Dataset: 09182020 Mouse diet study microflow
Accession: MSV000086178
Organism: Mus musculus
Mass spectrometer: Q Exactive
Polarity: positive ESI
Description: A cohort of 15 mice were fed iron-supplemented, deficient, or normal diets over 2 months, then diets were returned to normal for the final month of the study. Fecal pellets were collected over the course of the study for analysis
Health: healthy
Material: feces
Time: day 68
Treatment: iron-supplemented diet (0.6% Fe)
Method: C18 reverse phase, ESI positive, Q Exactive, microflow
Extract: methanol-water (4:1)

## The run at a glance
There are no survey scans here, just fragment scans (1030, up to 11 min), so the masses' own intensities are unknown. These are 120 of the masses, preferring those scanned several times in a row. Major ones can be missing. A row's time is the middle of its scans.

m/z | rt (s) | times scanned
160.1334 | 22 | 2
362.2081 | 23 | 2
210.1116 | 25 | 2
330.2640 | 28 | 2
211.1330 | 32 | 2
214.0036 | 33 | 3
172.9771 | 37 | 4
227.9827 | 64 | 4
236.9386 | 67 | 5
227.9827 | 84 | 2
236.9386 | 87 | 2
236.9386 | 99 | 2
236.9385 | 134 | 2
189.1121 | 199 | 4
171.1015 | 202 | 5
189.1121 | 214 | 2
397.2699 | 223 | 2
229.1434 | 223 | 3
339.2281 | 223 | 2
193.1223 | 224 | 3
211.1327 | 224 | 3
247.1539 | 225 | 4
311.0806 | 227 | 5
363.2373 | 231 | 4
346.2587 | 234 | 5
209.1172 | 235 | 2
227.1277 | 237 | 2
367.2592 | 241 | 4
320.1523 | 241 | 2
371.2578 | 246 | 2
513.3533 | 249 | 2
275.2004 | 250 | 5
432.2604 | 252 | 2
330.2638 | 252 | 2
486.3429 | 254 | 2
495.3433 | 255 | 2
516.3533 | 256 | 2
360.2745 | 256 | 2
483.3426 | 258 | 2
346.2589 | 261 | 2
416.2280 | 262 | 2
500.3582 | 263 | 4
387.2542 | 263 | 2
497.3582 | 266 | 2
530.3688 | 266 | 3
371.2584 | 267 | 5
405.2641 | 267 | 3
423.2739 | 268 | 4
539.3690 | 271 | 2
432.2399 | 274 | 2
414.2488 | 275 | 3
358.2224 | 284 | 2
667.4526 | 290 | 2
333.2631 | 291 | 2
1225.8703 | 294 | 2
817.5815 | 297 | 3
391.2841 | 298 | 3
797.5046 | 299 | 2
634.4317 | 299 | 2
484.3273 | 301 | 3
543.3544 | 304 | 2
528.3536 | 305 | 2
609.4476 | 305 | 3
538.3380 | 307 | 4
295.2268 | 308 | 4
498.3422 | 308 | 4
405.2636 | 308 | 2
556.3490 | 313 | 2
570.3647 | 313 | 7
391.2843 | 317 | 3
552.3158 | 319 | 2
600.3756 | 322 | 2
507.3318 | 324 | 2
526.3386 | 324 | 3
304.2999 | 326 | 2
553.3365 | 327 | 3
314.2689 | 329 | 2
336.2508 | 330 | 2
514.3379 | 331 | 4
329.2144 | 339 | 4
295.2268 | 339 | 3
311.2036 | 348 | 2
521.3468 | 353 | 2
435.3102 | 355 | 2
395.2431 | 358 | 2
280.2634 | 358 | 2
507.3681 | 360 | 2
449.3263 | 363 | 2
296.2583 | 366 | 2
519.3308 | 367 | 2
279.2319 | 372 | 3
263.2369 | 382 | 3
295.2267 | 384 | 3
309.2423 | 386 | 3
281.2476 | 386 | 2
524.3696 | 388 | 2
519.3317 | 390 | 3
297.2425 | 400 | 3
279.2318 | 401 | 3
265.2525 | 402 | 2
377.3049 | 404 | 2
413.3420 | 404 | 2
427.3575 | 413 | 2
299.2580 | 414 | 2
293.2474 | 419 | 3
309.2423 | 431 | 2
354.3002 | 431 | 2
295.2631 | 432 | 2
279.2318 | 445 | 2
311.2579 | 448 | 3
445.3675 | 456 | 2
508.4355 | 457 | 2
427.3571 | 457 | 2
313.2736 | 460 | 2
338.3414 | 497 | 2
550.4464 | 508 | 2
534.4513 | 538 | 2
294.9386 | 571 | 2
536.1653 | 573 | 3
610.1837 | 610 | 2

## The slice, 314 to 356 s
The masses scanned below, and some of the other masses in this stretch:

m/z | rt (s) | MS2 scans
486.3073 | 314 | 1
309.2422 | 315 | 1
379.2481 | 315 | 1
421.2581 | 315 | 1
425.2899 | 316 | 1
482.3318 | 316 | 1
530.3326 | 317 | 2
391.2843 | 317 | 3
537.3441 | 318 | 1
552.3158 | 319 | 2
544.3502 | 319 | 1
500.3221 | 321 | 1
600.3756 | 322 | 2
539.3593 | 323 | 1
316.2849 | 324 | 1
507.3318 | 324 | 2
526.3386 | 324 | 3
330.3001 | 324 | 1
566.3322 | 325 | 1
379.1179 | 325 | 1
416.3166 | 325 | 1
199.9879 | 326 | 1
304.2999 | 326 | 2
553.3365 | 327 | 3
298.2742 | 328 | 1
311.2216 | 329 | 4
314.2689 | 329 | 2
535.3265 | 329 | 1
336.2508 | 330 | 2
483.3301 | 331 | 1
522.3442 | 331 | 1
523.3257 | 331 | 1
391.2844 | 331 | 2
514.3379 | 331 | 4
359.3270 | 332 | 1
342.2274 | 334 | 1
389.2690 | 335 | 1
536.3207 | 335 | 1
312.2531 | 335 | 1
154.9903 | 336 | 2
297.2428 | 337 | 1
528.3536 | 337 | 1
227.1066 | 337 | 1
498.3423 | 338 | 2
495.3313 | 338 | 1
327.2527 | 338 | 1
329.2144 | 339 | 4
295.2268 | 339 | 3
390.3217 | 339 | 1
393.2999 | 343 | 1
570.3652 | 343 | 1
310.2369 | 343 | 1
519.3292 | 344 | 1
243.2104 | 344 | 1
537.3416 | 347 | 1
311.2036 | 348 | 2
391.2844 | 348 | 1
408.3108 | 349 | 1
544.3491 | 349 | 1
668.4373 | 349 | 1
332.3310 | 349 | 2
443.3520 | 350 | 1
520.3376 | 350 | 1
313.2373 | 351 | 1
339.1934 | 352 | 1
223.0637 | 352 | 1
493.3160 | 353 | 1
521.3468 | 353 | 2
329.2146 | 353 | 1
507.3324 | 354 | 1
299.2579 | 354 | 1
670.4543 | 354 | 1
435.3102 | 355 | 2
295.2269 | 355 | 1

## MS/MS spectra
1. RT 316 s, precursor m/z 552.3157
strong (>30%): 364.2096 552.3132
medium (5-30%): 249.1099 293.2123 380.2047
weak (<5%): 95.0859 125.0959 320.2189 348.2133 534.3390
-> Tentative composition C27H47NNaO9+. Another ion of the same compound would help confirm this. (p = 0.54).
Peak assignments:
m/z 552.3132 C27H47NNaO9+ precursor
m/z 380.2047 C18H31NNaO6+
m/z 364.2096 C18H31NNaO5+
m/z 293.2123 C18H29O3+
m/z 249.1099 C12H18NaO4+
m/z 125.0959 C8H13O+
m/z 95.0859 C7H11+

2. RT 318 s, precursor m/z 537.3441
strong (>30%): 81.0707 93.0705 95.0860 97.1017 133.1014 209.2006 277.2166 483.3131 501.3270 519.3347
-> Tentative composition C30H49O8+. A better scan would help confirm this. (p = 0.81).
Peak assignments:
m/z 519.3347 C30H47O7+
m/z 483.3131 C30H43O5+
m/z 277.2166 C18H29O2+
m/z 97.1017 C7H13+
m/z 95.0860 C7H11+
m/z 93.0705 C7H9+
m/z 81.0707 C6H9+

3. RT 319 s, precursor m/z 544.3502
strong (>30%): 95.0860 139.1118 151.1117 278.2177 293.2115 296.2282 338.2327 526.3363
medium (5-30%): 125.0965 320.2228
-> Small ions: 139.1118 C9H15O+, 125.0965 C8H13O+, 95.0860 C7H11+.

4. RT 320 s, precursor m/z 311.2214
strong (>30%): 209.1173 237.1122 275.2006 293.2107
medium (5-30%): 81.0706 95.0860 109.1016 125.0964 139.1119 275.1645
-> Ion formula C18H31O4+; adduct and structure open. (p = 1.00). Likely class: Fatty Acyls.
Peak assignments:
m/z 275.2006 C18H27O2+
m/z 209.1173 C12H17O3+
m/z 139.1119 C9H15O+
m/z 125.0964 C8H13O+
m/z 109.1016 C8H13+
m/z 95.0860 C7H11+
m/z 81.0706 C6H9+

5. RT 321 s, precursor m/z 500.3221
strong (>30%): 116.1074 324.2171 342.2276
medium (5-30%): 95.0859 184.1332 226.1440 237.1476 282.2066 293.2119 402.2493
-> Candidate ion formulas, none certain: C26H46NO8+ 0.77. Assuming C26H46NO8+: fragment formulas: 402.2493 C20H36NO7+, 342.2276 C18H32NO5+, 324.2171 C18H30NO4+, 293.2119 C18H29O3+, 282.2066 C16H28NO3+, 226.1440 C12H20NO3+, 184.1332 C10H18NO2+, 116.1074 C6H14NO+, 95.0859 C7H11+.

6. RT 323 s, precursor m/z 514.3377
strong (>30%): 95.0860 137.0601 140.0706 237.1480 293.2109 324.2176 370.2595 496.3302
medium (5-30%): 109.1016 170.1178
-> Tentative composition C27H48NO8+. Another ion of the same compound would help confirm this. (p = 0.51).
Peak assignments:
m/z 496.3302 C27H46NO7+
m/z 370.2595 C20H36NO5+
m/z 324.2176 C18H30NO4+
m/z 170.1178 C9H16NO2+
m/z 140.0706 C7H10NO2+
m/z 137.0601 C8H9O2+
m/z 109.1016 C8H13+
m/z 95.0860 C7H11+

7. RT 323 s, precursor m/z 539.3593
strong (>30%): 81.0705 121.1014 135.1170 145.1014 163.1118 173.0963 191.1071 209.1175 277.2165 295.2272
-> Small ions: 145.1014 C11H13+, 81.0705 C6H9+. Candidate ion formulas, none certain: C31H47N4O4+ 0.16.

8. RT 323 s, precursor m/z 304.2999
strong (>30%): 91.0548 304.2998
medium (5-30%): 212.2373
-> [M]+ of C21H38N: Benzododecinium, CCCCCCCCCCCC[N+](C)(C)Cc1ccccc1, or an isomer much like it. (p = 0.97).
Peak assignments:
m/z 304.2998 C21H38N+ precursor
m/z 212.2373 C14H30N+
m/z 91.0548 C7H7+

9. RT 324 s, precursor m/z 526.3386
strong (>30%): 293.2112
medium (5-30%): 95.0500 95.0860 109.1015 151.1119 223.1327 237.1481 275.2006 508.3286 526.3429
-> Small ions: 151.1119 C10H15O+, 109.1015 C8H13+, 95.0860 C7H11+, 95.0500 C6H7O+.

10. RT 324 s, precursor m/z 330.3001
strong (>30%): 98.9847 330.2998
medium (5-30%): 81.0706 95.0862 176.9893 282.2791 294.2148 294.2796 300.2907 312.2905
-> Ion formula C19H40NO3+; adduct and structure open.

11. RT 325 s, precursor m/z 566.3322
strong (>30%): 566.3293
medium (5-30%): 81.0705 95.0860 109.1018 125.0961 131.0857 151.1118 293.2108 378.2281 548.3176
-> Small ions: 151.1118 C10H15O+, 131.0857 C10H11+, 125.0961 C8H13O+, 109.1018 C8H13+, 95.0860 C7H11+, 81.0705 C6H9+.

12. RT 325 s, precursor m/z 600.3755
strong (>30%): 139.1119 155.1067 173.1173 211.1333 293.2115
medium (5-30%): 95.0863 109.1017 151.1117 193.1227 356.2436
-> Candidate ion formulas, none certain: C31H54NO10+ 0.57. The first would be C31H53NO10 as [M+H]+. Assuming C31H54NO10+: assigned ions: 356.2436 C19H34NO5+, 293.2115 C18H29O3+, 211.1333 C12H19O3+, 193.1227 C12H17O2+, 173.1173 C9H17O3+, 155.1067 C9H15O2+, 151.1117 C10H15O+, 139.1119 C9H15O+, 109.1017 C8H13+, 95.0863 C7H11+.

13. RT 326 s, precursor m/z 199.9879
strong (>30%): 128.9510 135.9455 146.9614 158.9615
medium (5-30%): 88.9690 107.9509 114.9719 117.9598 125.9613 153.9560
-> Likely inorganic or metal-containing ion. (p = 0.80)

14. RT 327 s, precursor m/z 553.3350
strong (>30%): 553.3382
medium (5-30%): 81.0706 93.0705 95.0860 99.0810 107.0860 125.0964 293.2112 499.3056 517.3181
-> Tentative composition C30H49O9+. Another ion of the same compound would help confirm this. (p = 0.82).
Peak assignments:
m/z 553.3382 C30H49O9+ precursor
m/z 517.3181 C30H45O7+
m/z 499.3056 C30H43O6+
m/z 293.2112 C18H29O3+
m/z 125.0964 C8H13O+
m/z 107.0860 C8H11+
m/z 99.0810 C6H11O+
m/z 95.0860 C7H11+
m/z 93.0705 C7H9+
m/z 81.0706 C6H9+

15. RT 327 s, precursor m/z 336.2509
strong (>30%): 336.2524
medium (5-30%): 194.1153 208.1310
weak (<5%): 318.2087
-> Ion C18H35NNaO3+, likely [M+Na]+ of C18H35NO3; structure open. (p = 0.74).
Peak assignments:
m/z 336.2524 C18H35NNaO3+ precursor
m/z 208.1310 C10H19NNaO2+
m/z 194.1153 C9H17NNaO2+
Ranked candidates for C18H35NO3 [M+Na]+:
N-palmitoylglycine, CCCCCCCCCCCCCCCC(=O)NCC(=O)O 0.23
9-(nonanoylamino)nonanoic Acid, CCCCCCCCC(=O)NCCCCCCCCC(=O)O 0.04
none of these 0.73

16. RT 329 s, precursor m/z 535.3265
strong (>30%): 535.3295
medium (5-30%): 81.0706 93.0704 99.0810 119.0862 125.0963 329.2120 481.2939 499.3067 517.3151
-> Ion formula C30H47O8+; adduct and structure open. (p = 0.95).
Peak assignments:
m/z 535.3295 C30H47O8+ precursor
m/z 499.3067 C30H43O6+
m/z 329.2120 C21H29O3+
m/z 125.0963 C8H13O+
m/z 119.0862 C9H11+
m/z 99.0810 C6H11O+
m/z 93.0704 C7H9+
m/z 81.0706 C6H9+

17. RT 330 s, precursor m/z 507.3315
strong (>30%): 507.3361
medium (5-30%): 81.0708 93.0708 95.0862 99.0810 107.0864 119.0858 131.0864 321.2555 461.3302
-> Tentative composition C29H47O7+. (p = 0.54).
Peak assignments:
m/z 507.3361 C29H47O7+ precursor
m/z 131.0864 C10H11+
m/z 119.0858 C9H11+
m/z 107.0864 C8H11+
m/z 99.0810 C6H11O+
m/z 95.0862 C7H11+
m/z 93.0708 C7H9+
m/z 81.0708 C6H9+

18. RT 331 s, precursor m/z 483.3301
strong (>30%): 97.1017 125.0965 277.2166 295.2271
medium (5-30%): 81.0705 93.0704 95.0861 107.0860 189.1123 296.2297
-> Small ions: 125.0965 C8H13O+, 107.0860 C8H11+, 97.1017 C7H13+, 95.0861 C7H11+, 93.0704 C7H9+, 81.0705 C6H9+. Candidate ion formulas, none certain: C27H47O7+ 0.21.

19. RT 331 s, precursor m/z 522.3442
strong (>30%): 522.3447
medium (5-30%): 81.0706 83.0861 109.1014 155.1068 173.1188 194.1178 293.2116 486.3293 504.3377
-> Small ions: 155.1068 C9H15O2+, 109.1014 C8H13+, 83.0861 C6H11+, 81.0706 C6H9+.

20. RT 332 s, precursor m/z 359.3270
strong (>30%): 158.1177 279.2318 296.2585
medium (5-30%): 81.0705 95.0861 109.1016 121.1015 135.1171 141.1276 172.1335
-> Tentative composition C20H43N2O3+. (p = 0.67).
Peak assignments:
m/z 296.2585 C18H34NO2+
m/z 172.1335 C9H18NO2+
m/z 158.1177 C8H16NO2+
m/z 141.1276 C9H17O+
m/z 109.1016 C8H13+
m/z 95.0861 C7H11+
m/z 81.0705 C6H9+

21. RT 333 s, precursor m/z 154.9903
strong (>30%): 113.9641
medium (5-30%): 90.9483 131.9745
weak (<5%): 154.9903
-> Likely inorganic or metal-containing ion. (p = 0.80)

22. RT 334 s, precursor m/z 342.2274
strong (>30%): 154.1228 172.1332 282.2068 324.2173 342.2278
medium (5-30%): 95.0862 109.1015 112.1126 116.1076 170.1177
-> Ion formula C18H32NO5+; adduct and structure open. (p = 0.96).
Peak assignments:
m/z 342.2278 C18H32NO5+ precursor
m/z 324.2173 C18H30NO4+
m/z 282.2068 C16H28NO3+
m/z 172.1332 C9H18NO2+
m/z 170.1177 C9H16NO2+
m/z 154.1228 C9H16NO+
m/z 116.1076 C6H14NO+
m/z 112.1126 C7H14N+
m/z 109.1015 C8H13+
m/z 95.0862 C7H11+

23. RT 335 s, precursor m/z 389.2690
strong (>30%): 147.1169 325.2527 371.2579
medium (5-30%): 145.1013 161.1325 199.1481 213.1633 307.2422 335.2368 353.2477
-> Ion C24H37O4+, likely [M+H]+ of C24H36O4; structure open. (p = 0.87). Likely class: Steroids and steroid derivatives.
Peak assignments:
m/z 353.2477 C24H33O2+
m/z 325.2527 C23H33O+
m/z 307.2422 C23H31+
m/z 199.1481 C15H19+
m/z 161.1325 C12H17+
m/z 145.1013 C11H13+
Ranked candidates for C24H36O4 [M+H]+:
3,12-Diketocholanic acid, CC(CCC(=O)O)C1CCC2C3CCC4CC(=O)CCC4(C)C3CC(=O)C12C 0.48
7,12-Dioxo-5beta-cholan-24-oic acid, CC(CCC(=O)O)C1CCC2C3C(=O)CC4CCCCC4(C)C3CC(=O)C12C 0.04
CC(CCC(=O)O)C1CCC2C3CCC4CCCC(=O)C4(C)C3CC(=O)C12C 0.04
3,7-Diketocholanic acid, CC(CCC(=O)O)C1CCC2C3C(=O)CC4CC(=O)CCC4(C)C3CCC12C 0.03
none of these 0.41

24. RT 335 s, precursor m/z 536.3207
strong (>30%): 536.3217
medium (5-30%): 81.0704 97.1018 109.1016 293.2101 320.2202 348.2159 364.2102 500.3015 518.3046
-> Losses from the precursor: 2 H2O to 500.3015. Small ions: 109.1016 C8H13+, 97.1018 C7H13+, 81.0704 C6H9+.

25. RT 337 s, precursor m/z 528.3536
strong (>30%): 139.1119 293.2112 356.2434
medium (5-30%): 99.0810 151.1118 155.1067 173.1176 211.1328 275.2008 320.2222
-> Candidate ion formulas, none certain: C28H50NO8+ 0.88. The first would be C28H49NO8 as [M+H]+. Assuming C28H50NO8+: fragments: 356.2434 C19H34NO5+, 320.2222 C19H30NO3+, 293.2112 C18H29O3+, 275.2008 C18H27O2+, 211.1328 C12H19O3+, 173.1176 C9H17O3+, 155.1067 C9H15O2+, 151.1118 C10H15O+, 139.1119 C9H15O+, 99.0810 C6H11O+.

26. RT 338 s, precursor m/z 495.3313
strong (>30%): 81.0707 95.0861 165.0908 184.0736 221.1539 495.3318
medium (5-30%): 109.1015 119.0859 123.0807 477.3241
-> Formula only (level 4): ion C28H47O7+; adduct uncertain.
Peak assignments:
m/z 495.3318 C28H47O7+ precursor
m/z 477.3241 C28H45O6+
m/z 221.1539 C14H21O2+
m/z 165.0908 C10H13O2+
m/z 123.0807 C8H11O+
m/z 119.0859 C9H11+
m/z 109.1015 C8H13+
m/z 95.0861 C7H11+
m/z 81.0707 C6H9+

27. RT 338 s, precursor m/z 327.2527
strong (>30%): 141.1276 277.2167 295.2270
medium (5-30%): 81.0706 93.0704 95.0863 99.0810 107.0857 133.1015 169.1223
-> Ion formula C19H35O4+; adduct and structure open. (p = 1.00). Likely class: Fatty Acyls.
Peak assignments:
m/z 295.2270 C18H31O3+
m/z 277.2167 C18H29O2+
m/z 169.1223 C10H17O2+
m/z 141.1276 C9H17O+
m/z 107.0857 C8H11+
m/z 99.0810 C6H11O+
m/z 95.0863 C7H11+
m/z 93.0704 C7H9+
m/z 81.0706 C6H9+

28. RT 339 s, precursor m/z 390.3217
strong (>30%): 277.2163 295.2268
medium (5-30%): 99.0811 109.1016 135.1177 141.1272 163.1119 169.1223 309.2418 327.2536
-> Tentative composition C21H44NO5+. (p = 0.67).
Peak assignments:
m/z 327.2536 C19H35O4+
m/z 295.2268 C18H31O3+
m/z 277.2163 C18H29O2+
m/z 169.1223 C10H17O2+
m/z 163.1119 C11H15O+
m/z 141.1272 C9H17O+
m/z 109.1016 C8H13+
m/z 99.0811 C6H11O+

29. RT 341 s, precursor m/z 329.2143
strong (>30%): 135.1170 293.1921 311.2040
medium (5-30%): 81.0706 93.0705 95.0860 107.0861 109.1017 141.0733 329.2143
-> Tentative composition C18H33O3S+. (p = 0.76).
Peak assignments:
m/z 329.2143 C18H33O3S+ precursor
m/z 311.2040 C18H31O2S+
m/z 141.0733 C8H13S+
m/z 109.1017 C8H13+
m/z 107.0861 C8H11+
m/z 95.0860 C7H11+
m/z 93.0705 C7H9+
m/z 81.0706 C6H9+

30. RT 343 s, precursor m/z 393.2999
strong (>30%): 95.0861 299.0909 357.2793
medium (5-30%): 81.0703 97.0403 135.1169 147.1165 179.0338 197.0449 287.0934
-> [M+H]+ of C24H40O4; probably Deoxycholic acid, CC(CCC(=O)O)C1CCC2C3CCC4CC(O)CCC4(C)C3CC(O)C12C or a near isomer. (p = 0.82). Likely class: Steroids and steroid derivatives.
Peak assignments:
m/z 357.2793 C24H37O2+
m/z 95.0861 C7H11+
m/z 81.0703 C6H9+
Ranked candidates for C24H40O4 [M+H]+:
Deoxycholic acid, CC(CCC(=O)O)C1CCC2C3CCC4CC(O)CCC4(C)C3CC(O)C12C 0.31
Hyodeoxycholic acid, CC(CCC(=O)O)C1CCC2C3CC(O)C4CC(O)CCC4(C)C3CCC12C 0.14
11beta,12beta-Dihydroxy-5beta-cholan-24-oic Acid, CC(CCC(=O)O)C1CCC2C3CCC4CCCCC4(C)C3C(O)C(O)C12C 0.07
CC(CCC(=O)O)C1CCC2C1C(C)CC1C2C(O)CC2CC(O)CCC21C 0.06
CC(CCC(=O)O)C1CCC2C3CCC4CC(O)CCC4(C)C3C(O)CC12C 0.06
none of these 0.36

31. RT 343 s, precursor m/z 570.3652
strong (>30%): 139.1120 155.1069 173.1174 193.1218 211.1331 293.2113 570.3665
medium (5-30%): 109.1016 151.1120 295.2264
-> Small ions: 173.1174 C9H17O3+, 155.1069 C9H15O2+, 151.1120 C10H15O+, 139.1120 C9H15O+, 109.1016 C8H13+.

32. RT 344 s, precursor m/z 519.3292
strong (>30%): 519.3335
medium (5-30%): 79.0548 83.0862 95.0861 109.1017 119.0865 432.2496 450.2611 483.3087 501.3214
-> Tentative composition C28H48NaO7+. (p = 0.67).
Peak assignments:
m/z 519.3335 C28H48NaO7+ precursor
m/z 501.3214 C28H46NaO6+
m/z 450.2611 C23H39NaO7+•
m/z 432.2496 C23H37NaO6+•
m/z 119.0865 C9H11+
m/z 109.1017 C8H13+
m/z 95.0861 C7H11+
m/z 83.0862 C6H11+
m/z 79.0548 C6H7+

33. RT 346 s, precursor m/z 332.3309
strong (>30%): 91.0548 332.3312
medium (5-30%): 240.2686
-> [M]+ of C23H42N: Benzyl-dimethyl-tetradecylammonium, CCCCCCCCCCCCCC[N+](C)(C)Cc1ccccc1, or an isomer much like it. (p = 0.97).
Peak assignments:
m/z 332.3312 C23H42N+ precursor
m/z 240.2686 C16H34N+
m/z 91.0548 C7H7+

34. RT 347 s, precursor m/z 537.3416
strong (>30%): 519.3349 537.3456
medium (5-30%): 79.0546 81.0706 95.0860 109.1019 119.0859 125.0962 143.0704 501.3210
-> Ion formula C30H49O8+; adduct and structure open. (p = 0.98).
Peak assignments:
m/z 537.3456 C30H49O8+ precursor
m/z 519.3349 C30H47O7+
m/z 143.0704 C7H11O3+
m/z 125.0962 C8H13O+
m/z 119.0859 C9H11+
m/z 109.1019 C8H13+
m/z 95.0860 C7H11+
m/z 81.0706 C6H9+
m/z 79.0546 C6H7+

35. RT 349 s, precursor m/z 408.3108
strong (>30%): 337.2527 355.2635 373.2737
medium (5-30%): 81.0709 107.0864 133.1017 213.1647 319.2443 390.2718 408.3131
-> [M+NH4]+ of C24H38O4; a weak lead is 7alpha-hydroxy-3-oxo-5beta-cholan-24-oate, CC(CCC(=O)O)C1CCC2C3C(O)CC4CC(=O)CCC4(C)C3CCC12C or something close to it. (p = 0.67).
Peak assignments:
m/z 408.3131 C24H42NO4+ precursor
m/z 373.2737 C24H37O3+
m/z 355.2635 C24H35O2+
m/z 337.2527 C24H33O+
m/z 213.1647 C16H21+
m/z 107.0864 C8H11+
m/z 81.0709 C6H9+

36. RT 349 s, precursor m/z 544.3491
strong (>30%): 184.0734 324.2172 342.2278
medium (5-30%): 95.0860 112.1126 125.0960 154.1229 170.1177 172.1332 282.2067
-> Small ions: 170.1177 C9H16NO2+, 154.1229 C9H16NO+, 125.0960 C8H13O+, 112.1126 C7H14N+, 95.0860 C7H11+.

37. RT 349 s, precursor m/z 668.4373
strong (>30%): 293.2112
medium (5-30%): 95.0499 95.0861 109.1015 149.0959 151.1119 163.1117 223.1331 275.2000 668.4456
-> Small ions: 151.1119 C10H15O+, 109.1015 C8H13+, 95.0861 C7H11+, 95.0499 C6H7O+.

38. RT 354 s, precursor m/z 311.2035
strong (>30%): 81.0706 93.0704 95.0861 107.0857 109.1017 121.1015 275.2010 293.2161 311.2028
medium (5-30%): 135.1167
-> Small ions: 109.1017 C8H13+, 107.0857 C8H11+, 95.0861 C7H11+, 93.0704 C7H9+, 81.0706 C6H9+.

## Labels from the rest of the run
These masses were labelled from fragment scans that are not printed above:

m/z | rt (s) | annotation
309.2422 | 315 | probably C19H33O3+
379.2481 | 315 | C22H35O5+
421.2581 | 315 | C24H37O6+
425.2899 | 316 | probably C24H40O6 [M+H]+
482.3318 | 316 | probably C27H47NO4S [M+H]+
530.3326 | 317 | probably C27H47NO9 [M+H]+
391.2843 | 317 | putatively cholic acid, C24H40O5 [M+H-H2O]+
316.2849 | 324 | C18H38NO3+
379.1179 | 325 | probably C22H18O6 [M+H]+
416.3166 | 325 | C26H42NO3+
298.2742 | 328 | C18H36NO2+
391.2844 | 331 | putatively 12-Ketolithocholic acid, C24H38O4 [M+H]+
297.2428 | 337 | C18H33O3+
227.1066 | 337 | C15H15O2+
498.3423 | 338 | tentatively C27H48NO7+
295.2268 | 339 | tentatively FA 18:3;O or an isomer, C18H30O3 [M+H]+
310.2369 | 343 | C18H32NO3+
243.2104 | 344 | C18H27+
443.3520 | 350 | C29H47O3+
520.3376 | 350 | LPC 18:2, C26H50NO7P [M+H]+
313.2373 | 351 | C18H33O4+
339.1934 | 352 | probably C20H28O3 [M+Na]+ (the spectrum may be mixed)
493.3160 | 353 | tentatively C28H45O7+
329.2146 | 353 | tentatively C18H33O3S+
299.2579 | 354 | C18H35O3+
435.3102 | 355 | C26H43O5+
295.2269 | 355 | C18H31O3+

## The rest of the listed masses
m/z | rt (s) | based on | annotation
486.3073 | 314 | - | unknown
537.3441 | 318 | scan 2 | tentatively C30H49O8+
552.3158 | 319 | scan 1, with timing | probably [M+Na]+ of the molecule that gives 530.3326 (C27H47NO9)
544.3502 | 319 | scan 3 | unknown
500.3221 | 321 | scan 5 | unknown
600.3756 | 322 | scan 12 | unknown
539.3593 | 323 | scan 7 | unknown
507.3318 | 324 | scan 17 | tentatively C29H47O7+
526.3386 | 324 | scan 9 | unknown
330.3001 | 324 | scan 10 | probably C19H40NO3+
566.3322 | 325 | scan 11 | unknown
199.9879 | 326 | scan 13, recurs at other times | probably an inorganic or metal-containing ion (perhaps background, or a peak's tail)
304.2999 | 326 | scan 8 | Benzododecinium or an isomer, C21H38N [M]+, usually a lab contaminant
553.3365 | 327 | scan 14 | tentatively C30H49O9+
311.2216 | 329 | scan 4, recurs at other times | C18H31O4+ (perhaps background, or a peak's tail)
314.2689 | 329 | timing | probably [M+H]+ of the molecule that gives 336.2508 (C18H35NO3)
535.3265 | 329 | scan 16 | C30H47O8+
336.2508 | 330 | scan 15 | probably C18H35NO3 [M+Na]+
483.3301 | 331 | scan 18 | unknown
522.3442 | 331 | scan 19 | unknown
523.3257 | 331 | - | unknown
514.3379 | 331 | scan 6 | tentatively C27H48NO8+
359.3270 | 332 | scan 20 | tentatively C20H43N2O3+
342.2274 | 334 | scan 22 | C18H32NO5+
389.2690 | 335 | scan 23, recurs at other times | probably C24H36O4 [M+H]+ (perhaps background, or a peak's tail)
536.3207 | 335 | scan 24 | unknown
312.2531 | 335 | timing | probably [M+NH4]+ of the molecule that gives 295.2268 (tentatively FA 18:3;O or an isomer)
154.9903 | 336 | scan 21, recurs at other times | probably an inorganic or metal-containing ion (perhaps background, or a peak's tail)
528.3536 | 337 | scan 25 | unknown
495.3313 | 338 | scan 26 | C28H47O7+
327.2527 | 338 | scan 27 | C19H35O4+
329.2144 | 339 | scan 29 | tentatively C18H33O3S+
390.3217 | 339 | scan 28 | tentatively C21H44NO5+
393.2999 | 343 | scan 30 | likely Deoxycholic acid or an isomer, C24H40O4 [M+H]+
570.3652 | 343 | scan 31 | unknown
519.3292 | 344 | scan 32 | tentatively C28H48NaO7+
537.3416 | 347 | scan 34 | C30H49O8+
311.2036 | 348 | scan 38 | unknown
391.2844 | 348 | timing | probably [M+H]+ of the molecule that gives 408.3108 (tentatively 7alpha-hydroxy-3-oxo-5beta-cholan-24-oate or an isomer)
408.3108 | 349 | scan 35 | tentatively 7alpha-hydroxy-3-oxo-5beta-cholan-24-oate or an isomer, C24H38O4 [M+NH4]+
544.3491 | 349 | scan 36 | unknown
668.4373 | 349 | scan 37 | unknown
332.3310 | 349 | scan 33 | Benzyl-dimethyl-tetradecylammonium or an isomer, C23H42N [M]+, usually a lab contaminant
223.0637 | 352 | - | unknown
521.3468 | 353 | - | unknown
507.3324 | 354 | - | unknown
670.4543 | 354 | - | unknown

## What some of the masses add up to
- At 317 s, 2 masses probably come from one molecule, C27H47NO9: 530.3326 [M+H]+ and 552.3158 [M+Na]+.
- At 330 s, 2 masses probably come from one molecule, C18H35NO3: 336.2508 [M+Na]+ and 314.2689 [M+H]+.
- At 339 s, 2 masses probably come from one molecule, tentatively FA 18:3;O or an isomer (C18H30O3): 295.2268 [M+H]+ and 312.2531 [M+NH4]+.
- At 349 s, 2 masses probably come from one molecule, tentatively 7alpha-hydroxy-3-oxo-5beta-cholan-24-oate or an isomer (C24H38O4): 408.3108 [M+NH4]+ and 391.2844 [M+H]+.